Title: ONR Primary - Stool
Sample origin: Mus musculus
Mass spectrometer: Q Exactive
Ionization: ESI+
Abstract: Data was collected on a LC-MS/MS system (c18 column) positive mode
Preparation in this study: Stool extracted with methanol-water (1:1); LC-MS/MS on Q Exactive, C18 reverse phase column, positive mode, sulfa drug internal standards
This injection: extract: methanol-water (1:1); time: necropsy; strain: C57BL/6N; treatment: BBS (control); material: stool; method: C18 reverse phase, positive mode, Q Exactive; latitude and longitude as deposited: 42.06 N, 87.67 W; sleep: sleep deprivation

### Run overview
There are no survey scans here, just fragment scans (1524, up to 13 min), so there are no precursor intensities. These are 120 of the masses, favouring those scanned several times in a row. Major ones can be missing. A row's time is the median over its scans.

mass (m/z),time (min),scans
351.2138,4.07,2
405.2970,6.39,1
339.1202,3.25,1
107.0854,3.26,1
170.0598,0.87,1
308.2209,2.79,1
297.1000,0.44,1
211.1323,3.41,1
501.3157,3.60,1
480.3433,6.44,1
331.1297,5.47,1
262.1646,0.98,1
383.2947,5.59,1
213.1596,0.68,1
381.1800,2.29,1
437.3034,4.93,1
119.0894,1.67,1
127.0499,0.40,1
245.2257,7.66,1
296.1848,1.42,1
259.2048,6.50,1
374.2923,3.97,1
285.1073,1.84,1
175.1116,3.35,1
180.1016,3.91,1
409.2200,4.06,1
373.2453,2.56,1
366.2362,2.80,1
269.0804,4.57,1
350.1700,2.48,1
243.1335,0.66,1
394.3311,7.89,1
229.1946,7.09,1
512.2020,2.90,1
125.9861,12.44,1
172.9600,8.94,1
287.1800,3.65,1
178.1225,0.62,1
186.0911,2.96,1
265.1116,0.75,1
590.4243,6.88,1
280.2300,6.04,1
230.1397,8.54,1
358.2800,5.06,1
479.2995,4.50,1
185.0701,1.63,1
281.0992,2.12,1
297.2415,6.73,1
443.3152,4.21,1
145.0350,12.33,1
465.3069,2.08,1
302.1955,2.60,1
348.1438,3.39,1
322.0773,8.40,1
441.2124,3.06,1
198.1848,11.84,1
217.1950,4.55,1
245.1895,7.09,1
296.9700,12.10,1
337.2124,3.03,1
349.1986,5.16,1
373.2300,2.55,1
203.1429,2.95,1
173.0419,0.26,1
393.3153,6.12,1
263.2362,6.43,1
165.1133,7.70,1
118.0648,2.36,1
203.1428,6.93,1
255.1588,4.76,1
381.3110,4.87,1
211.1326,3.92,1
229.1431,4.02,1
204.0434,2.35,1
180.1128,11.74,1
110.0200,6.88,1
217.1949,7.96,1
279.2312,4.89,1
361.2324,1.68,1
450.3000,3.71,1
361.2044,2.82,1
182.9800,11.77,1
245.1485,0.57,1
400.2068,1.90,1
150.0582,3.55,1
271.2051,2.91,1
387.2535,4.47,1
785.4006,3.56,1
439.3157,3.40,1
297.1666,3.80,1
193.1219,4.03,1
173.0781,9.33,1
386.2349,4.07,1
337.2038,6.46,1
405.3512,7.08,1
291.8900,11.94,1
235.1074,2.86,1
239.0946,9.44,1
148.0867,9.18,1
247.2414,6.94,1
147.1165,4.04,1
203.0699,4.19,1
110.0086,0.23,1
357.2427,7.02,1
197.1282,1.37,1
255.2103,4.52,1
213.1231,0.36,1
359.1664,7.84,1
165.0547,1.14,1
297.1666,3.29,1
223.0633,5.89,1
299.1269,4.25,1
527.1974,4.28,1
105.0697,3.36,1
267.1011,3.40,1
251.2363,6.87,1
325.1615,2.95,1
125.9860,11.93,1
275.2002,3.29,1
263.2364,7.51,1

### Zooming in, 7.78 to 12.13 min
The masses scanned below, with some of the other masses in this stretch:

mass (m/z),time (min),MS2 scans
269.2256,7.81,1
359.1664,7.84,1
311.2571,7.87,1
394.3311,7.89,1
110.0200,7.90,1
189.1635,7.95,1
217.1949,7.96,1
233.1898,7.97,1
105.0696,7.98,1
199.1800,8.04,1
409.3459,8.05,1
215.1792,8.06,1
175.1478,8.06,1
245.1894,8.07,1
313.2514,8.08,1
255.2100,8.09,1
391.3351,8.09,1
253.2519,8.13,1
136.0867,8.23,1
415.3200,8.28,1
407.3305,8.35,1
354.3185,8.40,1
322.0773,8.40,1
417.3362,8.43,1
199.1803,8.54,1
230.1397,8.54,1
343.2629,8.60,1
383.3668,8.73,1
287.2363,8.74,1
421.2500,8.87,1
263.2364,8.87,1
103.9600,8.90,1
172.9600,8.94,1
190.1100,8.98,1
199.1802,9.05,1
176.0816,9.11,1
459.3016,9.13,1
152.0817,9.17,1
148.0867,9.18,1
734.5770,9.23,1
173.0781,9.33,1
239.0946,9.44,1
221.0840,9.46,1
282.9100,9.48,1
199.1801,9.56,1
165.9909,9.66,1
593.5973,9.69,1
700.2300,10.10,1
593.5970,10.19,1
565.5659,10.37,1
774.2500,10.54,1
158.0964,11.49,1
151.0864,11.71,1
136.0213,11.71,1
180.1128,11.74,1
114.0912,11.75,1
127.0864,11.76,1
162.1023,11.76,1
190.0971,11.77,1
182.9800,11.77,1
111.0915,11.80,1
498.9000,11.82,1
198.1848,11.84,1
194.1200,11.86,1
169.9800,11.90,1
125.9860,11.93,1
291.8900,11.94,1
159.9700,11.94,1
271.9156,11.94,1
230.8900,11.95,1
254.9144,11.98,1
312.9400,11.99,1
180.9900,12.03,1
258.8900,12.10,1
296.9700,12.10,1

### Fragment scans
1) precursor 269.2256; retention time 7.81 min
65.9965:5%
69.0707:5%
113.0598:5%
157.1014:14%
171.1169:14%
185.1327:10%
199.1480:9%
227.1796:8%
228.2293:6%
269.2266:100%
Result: The ion is C20H29+.
Fragment ions: m/z 69.0707 C5H9+; m/z 157.1014 C12H13+; m/z 171.1169 C13H15+; m/z 185.1327 C14H17+; m/z 199.1480 C15H19+; m/z 227.1796 C17H23+; m/z 269.2266 C20H29+ precursor

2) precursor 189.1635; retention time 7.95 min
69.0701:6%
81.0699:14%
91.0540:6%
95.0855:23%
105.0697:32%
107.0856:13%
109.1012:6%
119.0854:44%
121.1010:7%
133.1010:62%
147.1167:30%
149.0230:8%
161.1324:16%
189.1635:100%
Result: The ion is C14H21+.
Fragment ions: m/z 69.0701 C5H9+; m/z 81.0699 C6H9+; m/z 91.0540 C7H7+; m/z 95.0855 C7H11+; m/z 105.0697 C8H9+; m/z 107.0856 C8H11+; m/z 109.1012 C8H13+; m/z 119.0854 C9H11+; m/z 121.1010 C9H13+; m/z 133.1010 C10H13+; m/z 147.1167 C11H15+; m/z 161.1324 C12H17+; m/z 189.1635 C14H21+ precursor

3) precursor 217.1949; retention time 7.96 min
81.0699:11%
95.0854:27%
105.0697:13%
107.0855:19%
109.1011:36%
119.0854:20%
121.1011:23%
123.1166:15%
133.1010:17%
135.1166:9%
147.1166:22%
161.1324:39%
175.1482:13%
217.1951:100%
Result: The ion is C16H25+.
Fragment ions: m/z 81.0699 C6H9+; m/z 95.0854 C7H11+; m/z 105.0697 C8H9+; m/z 107.0855 C8H11+; m/z 109.1011 C8H13+; m/z 119.0854 C9H11+; m/z 121.1011 C9H13+; m/z 123.1166 C9H15+; m/z 133.1010 C10H13+; m/z 135.1166 C10H15+; m/z 147.1166 C11H15+; m/z 161.1324 C12H17+; m/z 175.1482 C13H19+; m/z 217.1951 C16H25+ precursor

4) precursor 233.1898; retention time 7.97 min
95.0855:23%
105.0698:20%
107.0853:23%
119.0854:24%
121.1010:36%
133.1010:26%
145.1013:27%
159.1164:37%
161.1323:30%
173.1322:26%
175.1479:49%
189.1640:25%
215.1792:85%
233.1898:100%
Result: The ion is C16H25O+.
Fragment ions: m/z 95.0855 C7H11+; m/z 105.0698 C8H9+; m/z 107.0853 C8H11+; m/z 119.0854 C9H11+; m/z 121.1010 C9H13+; m/z 133.1010 C10H13+; m/z 145.1013 C11H13+; m/z 159.1164 C12H15+; m/z 161.1323 C12H17+; m/z 173.1322 C13H17+; m/z 175.1479 C13H19+; m/z 189.1640 C14H21+; m/z 215.1792 C16H23+; m/z 233.1898 C16H25O+ precursor

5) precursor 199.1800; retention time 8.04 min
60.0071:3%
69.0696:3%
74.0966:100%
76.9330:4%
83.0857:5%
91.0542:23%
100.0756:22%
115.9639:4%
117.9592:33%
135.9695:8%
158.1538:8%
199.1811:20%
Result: C11H23N2O+; most likely C11H22N2O as [M+H]+. No structure assigned. Class: Organic carbonic acids and derivatives.
Structure candidates for C11H22N2O [M+H]+, most likely first: 3-cyclohexyl-1,1-diethylurea, CCN(CC)C(=O)NC1CCCCC1: 0.38; something else: 0.62
Fragment ions: m/z 74.0966 C4H12N+; m/z 83.0857 C6H11+; m/z 91.0542 C7H7+; m/z 100.0756 C5H10NO+; m/z 158.1538 C9H20NO+; m/z 199.1811 C11H23N2O+ precursor

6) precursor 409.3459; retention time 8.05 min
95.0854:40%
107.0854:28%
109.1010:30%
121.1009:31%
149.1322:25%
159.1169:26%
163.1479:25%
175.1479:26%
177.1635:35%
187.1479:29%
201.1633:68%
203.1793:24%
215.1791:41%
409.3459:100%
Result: The ion is C29H45O+.
Fragment ions: m/z 95.0854 C7H11+; m/z 107.0854 C8H11+; m/z 109.1010 C8H13+; m/z 121.1009 C9H13+; m/z 149.1322 C11H17+; m/z 159.1169 C12H15+; m/z 163.1479 C12H19+; m/z 175.1479 C13H19+; m/z 177.1635 C13H21+; m/z 187.1479 C14H19+; m/z 201.1633 C15H21+; m/z 203.1793 C15H23+; m/z 215.1791 C16H23+; m/z 409.3459 C29H45O+ precursor

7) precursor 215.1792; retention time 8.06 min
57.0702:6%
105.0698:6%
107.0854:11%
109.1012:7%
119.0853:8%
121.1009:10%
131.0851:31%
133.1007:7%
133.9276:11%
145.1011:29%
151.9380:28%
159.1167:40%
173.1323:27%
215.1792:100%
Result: The ion is C16H23+.
Fragment ions: m/z 57.0702 C4H9+; m/z 105.0698 C8H9+; m/z 107.0854 C8H11+; m/z 109.1012 C8H13+; m/z 119.0853 C9H11+; m/z 121.1009 C9H13+; m/z 131.0851 C10H11+; m/z 133.1007 C10H13+; m/z 145.1011 C11H13+; m/z 159.1167 C12H15+; m/z 173.1323 C13H17+; m/z 215.1792 C16H23+ precursor

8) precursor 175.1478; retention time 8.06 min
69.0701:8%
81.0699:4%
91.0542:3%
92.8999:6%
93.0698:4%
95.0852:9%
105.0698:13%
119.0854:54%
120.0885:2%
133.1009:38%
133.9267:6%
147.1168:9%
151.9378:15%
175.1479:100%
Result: The ion is C13H19+.
Fragment ions: m/z 69.0701 C5H9+; m/z 81.0699 C6H9+; m/z 91.0542 C7H7+; m/z 93.0698 C7H9+; m/z 95.0852 C7H11+; m/z 105.0698 C8H9+; m/z 119.0854 C9H11+; m/z 133.1009 C10H13+; m/z 147.1168 C11H15+; m/z 175.1479 C13H19+ precursor

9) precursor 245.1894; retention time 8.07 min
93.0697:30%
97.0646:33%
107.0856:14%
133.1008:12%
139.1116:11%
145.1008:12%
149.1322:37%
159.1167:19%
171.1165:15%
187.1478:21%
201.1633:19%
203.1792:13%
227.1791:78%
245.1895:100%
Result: The ion is C17H25O+.
Fragment ions: m/z 93.0697 C7H9+; m/z 97.0646 C6H9O+; m/z 107.0856 C8H11+; m/z 133.1008 C10H13+; m/z 139.1116 C9H15O+; m/z 145.1008 C11H13+; m/z 149.1322 C11H17+; m/z 159.1167 C12H15+; m/z 171.1165 C13H15+; m/z 187.1478 C14H19+; m/z 201.1633 C15H21+; m/z 203.1792 C15H23+; m/z 227.1791 C17H23+; m/z 245.1895 C17H25O+ precursor

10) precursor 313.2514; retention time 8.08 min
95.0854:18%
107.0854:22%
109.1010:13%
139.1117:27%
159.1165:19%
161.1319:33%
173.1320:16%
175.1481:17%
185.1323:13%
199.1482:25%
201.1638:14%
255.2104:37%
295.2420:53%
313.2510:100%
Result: The ion is C22H33O+.
Structure candidates, most likely first: CC(C=O)C1CCC2C3=CC=C4CCCCC4(C)C3CCC21C as [M+H]+: 0.11; CC(C=O)C1CCC2C3CC=C4CC(O)CCC4(C)C3CCC12C as [M+H-H2O]+: 0.08; CC(=O)C1CCC2C3=CC=C4CC(C)CCC4(C)C3CCC12C as [M+H]+: 0.04; CC(=O)C1C(C)CC2C3CCC4CC=CCC4(C)C3=CCC21C as [M+H]+: 0.04; something else: 0.73
Fragment ions: m/z 95.0854 C7H11+; m/z 107.0854 C8H11+; m/z 109.1010 C8H13+; m/z 139.1117 C9H15O+; m/z 159.1165 C12H15+; m/z 161.1319 C12H17+; m/z 173.1320 C13H17+; m/z 175.1481 C13H19+; m/z 185.1323 C14H17+; m/z 199.1482 C15H19+; m/z 201.1638 C15H21+; m/z 255.2104 C19H27+; m/z 295.2420 C22H31+; m/z 313.2510 C22H33O+ precursor

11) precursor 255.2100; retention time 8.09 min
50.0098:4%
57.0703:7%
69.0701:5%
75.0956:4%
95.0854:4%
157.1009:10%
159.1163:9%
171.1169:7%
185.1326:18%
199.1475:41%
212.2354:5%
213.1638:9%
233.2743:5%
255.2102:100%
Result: The ion is C19H27+.
Fragment ions: m/z 57.0703 C4H9+; m/z 69.0701 C5H9+; m/z 95.0854 C7H11+; m/z 157.1009 C12H13+; m/z 159.1163 C12H15+; m/z 171.1169 C13H15+; m/z 185.1326 C14H17+; m/z 199.1475 C15H19+; m/z 213.1638 C16H21+; m/z 255.2102 C19H27+ precursor

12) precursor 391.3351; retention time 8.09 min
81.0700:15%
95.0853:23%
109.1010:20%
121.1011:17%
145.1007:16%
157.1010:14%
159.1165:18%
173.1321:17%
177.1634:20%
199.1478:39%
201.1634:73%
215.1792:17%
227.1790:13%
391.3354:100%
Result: The ion is C29H43+. Another ion of the same compound would help confirm this.
Fragment ions: m/z 81.0700 C6H9+; m/z 95.0853 C7H11+; m/z 109.1010 C8H13+; m/z 121.1011 C9H13+; m/z 145.1007 C11H13+; m/z 157.1010 C12H13+; m/z 159.1165 C12H15+; m/z 173.1321 C13H17+; m/z 177.1634 C13H21+; m/z 199.1478 C15H19+; m/z 201.1634 C15H21+; m/z 215.1792 C16H23+; m/z 227.1790 C17H23+; m/z 391.3354 C29H43+ precursor

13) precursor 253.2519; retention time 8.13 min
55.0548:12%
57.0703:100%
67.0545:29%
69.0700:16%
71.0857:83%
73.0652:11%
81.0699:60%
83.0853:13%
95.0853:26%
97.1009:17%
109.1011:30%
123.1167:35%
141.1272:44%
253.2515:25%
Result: The ion is C17H33O+. Class: Fatty Acyls.
Fragment ions: m/z 55.0548 C4H7+; m/z 57.0703 C4H9+; m/z 67.0545 C5H7+; m/z 69.0700 C5H9+; m/z 71.0857 C5H11+; m/z 73.0652 C4H9O+; m/z 81.0699 C6H9+; m/z 83.0853 C6H11+; m/z 95.0853 C7H11+; m/z 97.1009 C7H13+; m/z 109.1011 C8H13+; m/z 123.1167 C9H15+; m/z 141.1272 C9H17O+; m/z 253.2515 C17H33O+ precursor

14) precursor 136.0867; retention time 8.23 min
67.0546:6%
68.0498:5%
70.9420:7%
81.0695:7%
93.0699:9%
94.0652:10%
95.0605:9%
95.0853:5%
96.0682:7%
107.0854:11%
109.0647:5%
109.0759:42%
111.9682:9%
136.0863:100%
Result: The ion is C7H10N3+.
Fragment ions: m/z 67.0546 C5H7+; m/z 68.0498 C4H6N+; m/z 81.0695 C6H9+; m/z 94.0652 C6H8N+; m/z 95.0605 C5H7N2+; m/z 109.0759 C6H9N2+; m/z 136.0863 C7H10N3+ precursor

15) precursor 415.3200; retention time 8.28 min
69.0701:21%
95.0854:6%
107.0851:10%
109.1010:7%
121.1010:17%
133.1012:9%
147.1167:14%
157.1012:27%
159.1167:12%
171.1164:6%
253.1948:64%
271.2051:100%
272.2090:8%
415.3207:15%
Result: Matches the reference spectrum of diosgenin. Formula C27H42O3, ion [M+H]+, structure CC1CCC2(OC1)OC1CC3C4CC=C5CC(O)CCC5(C)C4CCC3(C)C1C2C.
Fragment ions: m/z 69.0701 C5H9+; m/z 95.0854 C7H11+; m/z 107.0851 C8H11+; m/z 109.1010 C8H13+; m/z 121.1010 C9H13+; m/z 133.1012 C10H13+; m/z 147.1167 C11H15+; m/z 157.1012 C12H13+; m/z 159.1167 C12H15+; m/z 171.1164 C13H15+; m/z 253.1948 C19H25+; m/z 271.2051 C19H27O+; m/z 415.3207 C27H43O3+ precursor

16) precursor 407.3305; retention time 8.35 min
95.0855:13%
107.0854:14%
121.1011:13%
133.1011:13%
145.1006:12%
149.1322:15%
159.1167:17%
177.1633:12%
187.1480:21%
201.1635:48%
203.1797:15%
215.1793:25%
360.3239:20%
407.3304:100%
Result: The ion is C29H43O+.
Fragment ions: m/z 95.0855 C7H11+; m/z 107.0854 C8H11+; m/z 121.1011 C9H13+; m/z 133.1011 C10H13+; m/z 145.1006 C11H13+; m/z 149.1322 C11H17+; m/z 159.1167 C12H15+; m/z 177.1633 C13H21+; m/z 187.1480 C14H19+; m/z 201.1635 C15H21+; m/z 203.1797 C15H23+; m/z 215.1793 C16H23+; m/z 407.3304 C29H43O+ precursor

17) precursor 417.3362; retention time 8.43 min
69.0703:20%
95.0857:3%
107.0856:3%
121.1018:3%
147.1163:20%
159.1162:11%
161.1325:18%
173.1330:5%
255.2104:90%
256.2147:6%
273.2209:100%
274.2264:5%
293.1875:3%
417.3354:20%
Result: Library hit: Tigogenin; C27H44O3; [M+H]+; CC1CCC2(OC1)OC1CC3C4CCC5CC(O)CCC5(C)C4CCC3(C)C1C2C.
Fragment ions: m/z 69.0703 C5H9+; m/z 95.0857 C7H11+; m/z 121.1018 C9H13+; m/z 147.1163 C11H15+; m/z 159.1162 C12H15+; m/z 161.1325 C12H17+; m/z 173.1330 C13H17+; m/z 255.2104 C19H27+; m/z 273.2209 C19H29O+; m/z 417.3354 C27H45O3+ precursor

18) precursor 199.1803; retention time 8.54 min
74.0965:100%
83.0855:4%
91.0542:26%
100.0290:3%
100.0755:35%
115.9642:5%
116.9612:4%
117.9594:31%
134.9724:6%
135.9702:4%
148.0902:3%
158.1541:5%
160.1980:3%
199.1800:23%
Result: C11H23N2O+; most likely C11H22N2O as [M+H]+. No structure assigned. Class: Organic carbonic acids and derivatives.
Structure candidates for C11H22N2O [M+H]+, most likely first: 3-cyclohexyl-1,1-diethylurea, CCN(CC)C(=O)NC1CCCCC1: 0.38; something else: 0.62
Fragment ions: m/z 74.0965 C4H12N+; m/z 83.0855 C6H11+; m/z 91.0542 C7H7+; m/z 100.0755 C5H10NO+; m/z 158.1541 C9H20NO+; m/z 199.1800 C11H23N2O+ precursor

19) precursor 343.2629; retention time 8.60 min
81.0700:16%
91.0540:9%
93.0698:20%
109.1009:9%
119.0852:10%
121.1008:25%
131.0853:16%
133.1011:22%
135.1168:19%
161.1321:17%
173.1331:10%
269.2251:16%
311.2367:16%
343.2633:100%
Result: The ion is C23H35O2+.
Fragment ions: m/z 81.0700 C6H9+; m/z 91.0540 C7H7+; m/z 93.0698 C7H9+; m/z 109.1009 C8H13+; m/z 119.0852 C9H11+; m/z 121.1008 C9H13+; m/z 131.0853 C10H11+; m/z 133.1011 C10H13+; m/z 135.1168 C10H15+; m/z 161.1321 C12H17+; m/z 173.1331 C13H17+; m/z 269.2251 C20H29+; m/z 311.2367 C22H31O+; m/z 343.2633 C23H35O2+ precursor

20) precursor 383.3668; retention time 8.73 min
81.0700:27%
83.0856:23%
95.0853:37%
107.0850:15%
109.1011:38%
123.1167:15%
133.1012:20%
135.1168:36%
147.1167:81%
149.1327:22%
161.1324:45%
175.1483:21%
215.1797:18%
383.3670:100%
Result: The ion is C28H47+. Class: Steroids and steroid derivatives.
Structure candidates, most likely first: Campesterol, CC(C)C(C)CCC(C)C1CCC2C3CC=C4CC(O)CCC4(C)C3CCC12C as [M+H-H2O]+: 0.26; 6alpha-hydroxycampestanol, CC(C)C(C)CCC(C)C1CCC2C3CC(O)C4CC(O)CCC4(C)C3CCC12C as [M+H-2H2O]+: 0.04; something else: 0.70
Fragment ions: m/z 81.0700 C6H9+; m/z 83.0856 C6H11+; m/z 95.0853 C7H11+; m/z 107.0850 C8H11+; m/z 109.1011 C8H13+; m/z 123.1167 C9H15+; m/z 133.1012 C10H13+; m/z 135.1168 C10H15+; m/z 147.1167 C11H15+; m/z 149.1327 C11H17+; m/z 161.1324 C12H17+; m/z 175.1483 C13H19+; m/z 215.1797 C16H23+; m/z 383.3670 C28H47+ precursor

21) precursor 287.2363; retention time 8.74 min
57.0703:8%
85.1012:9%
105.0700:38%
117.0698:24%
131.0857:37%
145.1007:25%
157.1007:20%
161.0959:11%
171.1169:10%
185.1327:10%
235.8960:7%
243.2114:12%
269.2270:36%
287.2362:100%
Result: The ion is C20H31O+. Class: Fatty Acyls.
Fragment ions: m/z 57.0703 C4H9+; m/z 85.1012 C6H13+; m/z 105.0700 C8H9+; m/z 117.0698 C9H9+; m/z 131.0857 C10H11+; m/z 145.1007 C11H13+; m/z 157.1007 C12H13+; m/z 161.0959 C11H13O+; m/z 171.1169 C13H15+; m/z 185.1327 C14H17+; m/z 243.2114 C18H27+; m/z 269.2270 C20H29+; m/z 287.2362 C20H31O+ precursor

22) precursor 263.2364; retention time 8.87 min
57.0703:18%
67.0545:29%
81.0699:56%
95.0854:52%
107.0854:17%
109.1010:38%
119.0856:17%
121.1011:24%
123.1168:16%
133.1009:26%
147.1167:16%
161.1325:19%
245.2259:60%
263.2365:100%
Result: The ion is C18H31O+.
Fragment ions: m/z 57.0703 C4H9+; m/z 67.0545 C5H7+; m/z 81.0699 C6H9+; m/z 95.0854 C7H11+; m/z 107.0854 C8H11+; m/z 109.1010 C8H13+; m/z 119.0856 C9H11+; m/z 121.1011 C9H13+; m/z 123.1168 C9H15+; m/z 133.1009 C10H13+; m/z 147.1167 C11H15+; m/z 161.1325 C12H17+; m/z 245.2259 C18H29+; m/z 263.2365 C18H31O+ precursor

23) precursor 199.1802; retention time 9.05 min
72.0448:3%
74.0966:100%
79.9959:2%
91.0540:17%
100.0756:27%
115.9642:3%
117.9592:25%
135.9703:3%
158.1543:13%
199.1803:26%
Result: C11H23N2O+; most likely C11H22N2O as [M+H]+. No structure assigned. Class: Organic carbonic acids and derivatives.
Structure candidates for C11H22N2O [M+H]+, most likely first: 3-cyclohexyl-1,1-diethylurea, CCN(CC)C(=O)NC1CCCCC1: 0.38; something else: 0.62
Fragment ions: m/z 74.0966 C4H12N+; m/z 91.0540 C7H7+; m/z 100.0756 C5H10NO+; m/z 158.1543 C9H20NO+; m/z 199.1803 C11H23N2O+ precursor

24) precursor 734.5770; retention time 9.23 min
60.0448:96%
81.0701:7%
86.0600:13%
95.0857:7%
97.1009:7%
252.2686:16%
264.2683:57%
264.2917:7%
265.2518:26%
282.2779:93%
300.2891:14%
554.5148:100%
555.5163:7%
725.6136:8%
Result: C40H80NO10+; most likely C40H79NO10 as [M+H]+. No structure assigned.
Fragment ions: m/z 60.0448 C2H6NO+; m/z 81.0701 C6H9+; m/z 86.0600 C4H8NO+; m/z 95.0857 C7H11+; m/z 97.1009 C7H13+; m/z 252.2686 C17H34N+; m/z 264.2683 C18H34N+; m/z 265.2518 C18H33O+; m/z 282.2779 C18H36NO+; m/z 300.2891 C18H38NO2+; m/z 554.5148 C34H68NO4+

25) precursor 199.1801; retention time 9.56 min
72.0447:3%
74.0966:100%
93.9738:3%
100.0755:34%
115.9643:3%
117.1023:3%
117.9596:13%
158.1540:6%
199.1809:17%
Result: C11H23N2O+; most likely C11H22N2O as [M+H]+. No structure assigned. Class: Organic carbonic acids and derivatives.
Structure candidates for C11H22N2O [M+H]+, most likely first: 3-cyclohexyl-1,1-diethylurea, CCN(CC)C(=O)NC1CCCCC1: 0.35; something else: 0.65
Fragment ions: m/z 74.0966 C4H12N+; m/z 100.0755 C5H10NO+; m/z 158.1540 C9H20NO+; m/z 199.1809 C11H23N2O+ precursor

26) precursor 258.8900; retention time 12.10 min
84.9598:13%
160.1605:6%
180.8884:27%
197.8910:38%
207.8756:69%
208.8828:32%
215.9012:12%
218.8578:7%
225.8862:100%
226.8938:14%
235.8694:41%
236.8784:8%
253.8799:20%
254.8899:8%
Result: Reads as inorganic or metal-containing ion.

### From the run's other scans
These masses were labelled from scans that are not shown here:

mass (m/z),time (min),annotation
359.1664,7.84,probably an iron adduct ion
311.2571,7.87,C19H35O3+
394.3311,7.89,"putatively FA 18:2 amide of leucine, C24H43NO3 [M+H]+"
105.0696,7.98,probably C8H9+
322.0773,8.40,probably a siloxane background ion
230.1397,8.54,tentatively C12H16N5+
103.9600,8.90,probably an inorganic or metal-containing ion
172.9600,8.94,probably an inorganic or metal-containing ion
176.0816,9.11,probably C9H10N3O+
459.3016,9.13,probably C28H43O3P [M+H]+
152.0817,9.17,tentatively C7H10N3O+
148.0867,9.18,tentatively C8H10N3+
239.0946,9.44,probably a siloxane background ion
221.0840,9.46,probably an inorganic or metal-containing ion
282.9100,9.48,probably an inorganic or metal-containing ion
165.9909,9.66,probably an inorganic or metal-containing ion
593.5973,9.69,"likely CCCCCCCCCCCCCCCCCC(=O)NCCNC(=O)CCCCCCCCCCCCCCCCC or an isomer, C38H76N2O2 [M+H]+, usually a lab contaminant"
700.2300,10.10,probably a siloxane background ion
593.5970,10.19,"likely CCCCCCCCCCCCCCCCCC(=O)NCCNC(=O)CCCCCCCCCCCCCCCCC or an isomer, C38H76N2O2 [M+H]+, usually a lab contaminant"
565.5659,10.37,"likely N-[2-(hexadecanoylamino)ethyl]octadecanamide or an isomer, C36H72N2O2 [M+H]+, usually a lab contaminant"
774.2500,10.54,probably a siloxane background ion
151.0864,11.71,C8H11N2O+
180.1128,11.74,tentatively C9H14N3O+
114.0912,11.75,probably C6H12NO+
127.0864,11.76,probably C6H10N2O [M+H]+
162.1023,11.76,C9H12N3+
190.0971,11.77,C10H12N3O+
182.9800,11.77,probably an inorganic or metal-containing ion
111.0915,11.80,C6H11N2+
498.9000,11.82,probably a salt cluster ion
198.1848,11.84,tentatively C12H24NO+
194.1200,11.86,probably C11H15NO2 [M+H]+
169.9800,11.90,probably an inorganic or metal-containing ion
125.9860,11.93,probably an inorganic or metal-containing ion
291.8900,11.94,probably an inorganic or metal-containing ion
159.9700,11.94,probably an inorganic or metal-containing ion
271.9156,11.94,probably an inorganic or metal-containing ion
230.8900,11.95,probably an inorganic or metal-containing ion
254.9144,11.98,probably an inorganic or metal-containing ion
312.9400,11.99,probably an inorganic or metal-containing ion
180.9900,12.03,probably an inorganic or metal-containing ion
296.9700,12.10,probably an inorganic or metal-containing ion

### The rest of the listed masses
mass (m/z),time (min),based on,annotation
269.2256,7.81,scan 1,C20H29+
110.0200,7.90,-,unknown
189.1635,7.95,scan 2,C14H21+
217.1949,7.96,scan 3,C16H25+
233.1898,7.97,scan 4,C16H25O+
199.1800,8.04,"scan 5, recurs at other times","probably C11H22N2O [M+H]+ (perhaps background, or a peak's tail)"
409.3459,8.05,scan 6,C29H45O+
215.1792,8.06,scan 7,C16H23+
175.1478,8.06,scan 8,C13H19+
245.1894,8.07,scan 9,C17H25O+
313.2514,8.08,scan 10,C22H33O+
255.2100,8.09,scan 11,C19H27+
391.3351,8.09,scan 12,probably C29H43+
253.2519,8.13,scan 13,C17H33O+
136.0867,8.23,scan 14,C7H10N3+
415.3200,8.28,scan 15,"putatively diosgenin, C27H42O3 [M+H]+"
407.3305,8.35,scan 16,C29H43O+
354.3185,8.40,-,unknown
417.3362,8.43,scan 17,"putatively Tigogenin, C27H44O3 [M+H]+"
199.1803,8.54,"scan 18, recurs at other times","probably C11H22N2O [M+H]+ (perhaps background, or a peak's tail)"
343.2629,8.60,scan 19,C23H35O2+
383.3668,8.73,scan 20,C28H47+
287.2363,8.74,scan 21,C20H31O+
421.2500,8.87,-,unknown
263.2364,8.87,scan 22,C18H31O+
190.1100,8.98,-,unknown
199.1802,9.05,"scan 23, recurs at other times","probably C11H22N2O [M+H]+ (perhaps background, or a peak's tail)"
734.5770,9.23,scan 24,probably C40H79NO10 [M+H]+
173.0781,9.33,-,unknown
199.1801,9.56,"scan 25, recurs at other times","probably C11H22N2O [M+H]+ (perhaps background, or a peak's tail)"
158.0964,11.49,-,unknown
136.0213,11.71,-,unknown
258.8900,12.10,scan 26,probably an inorganic or metal-containing ion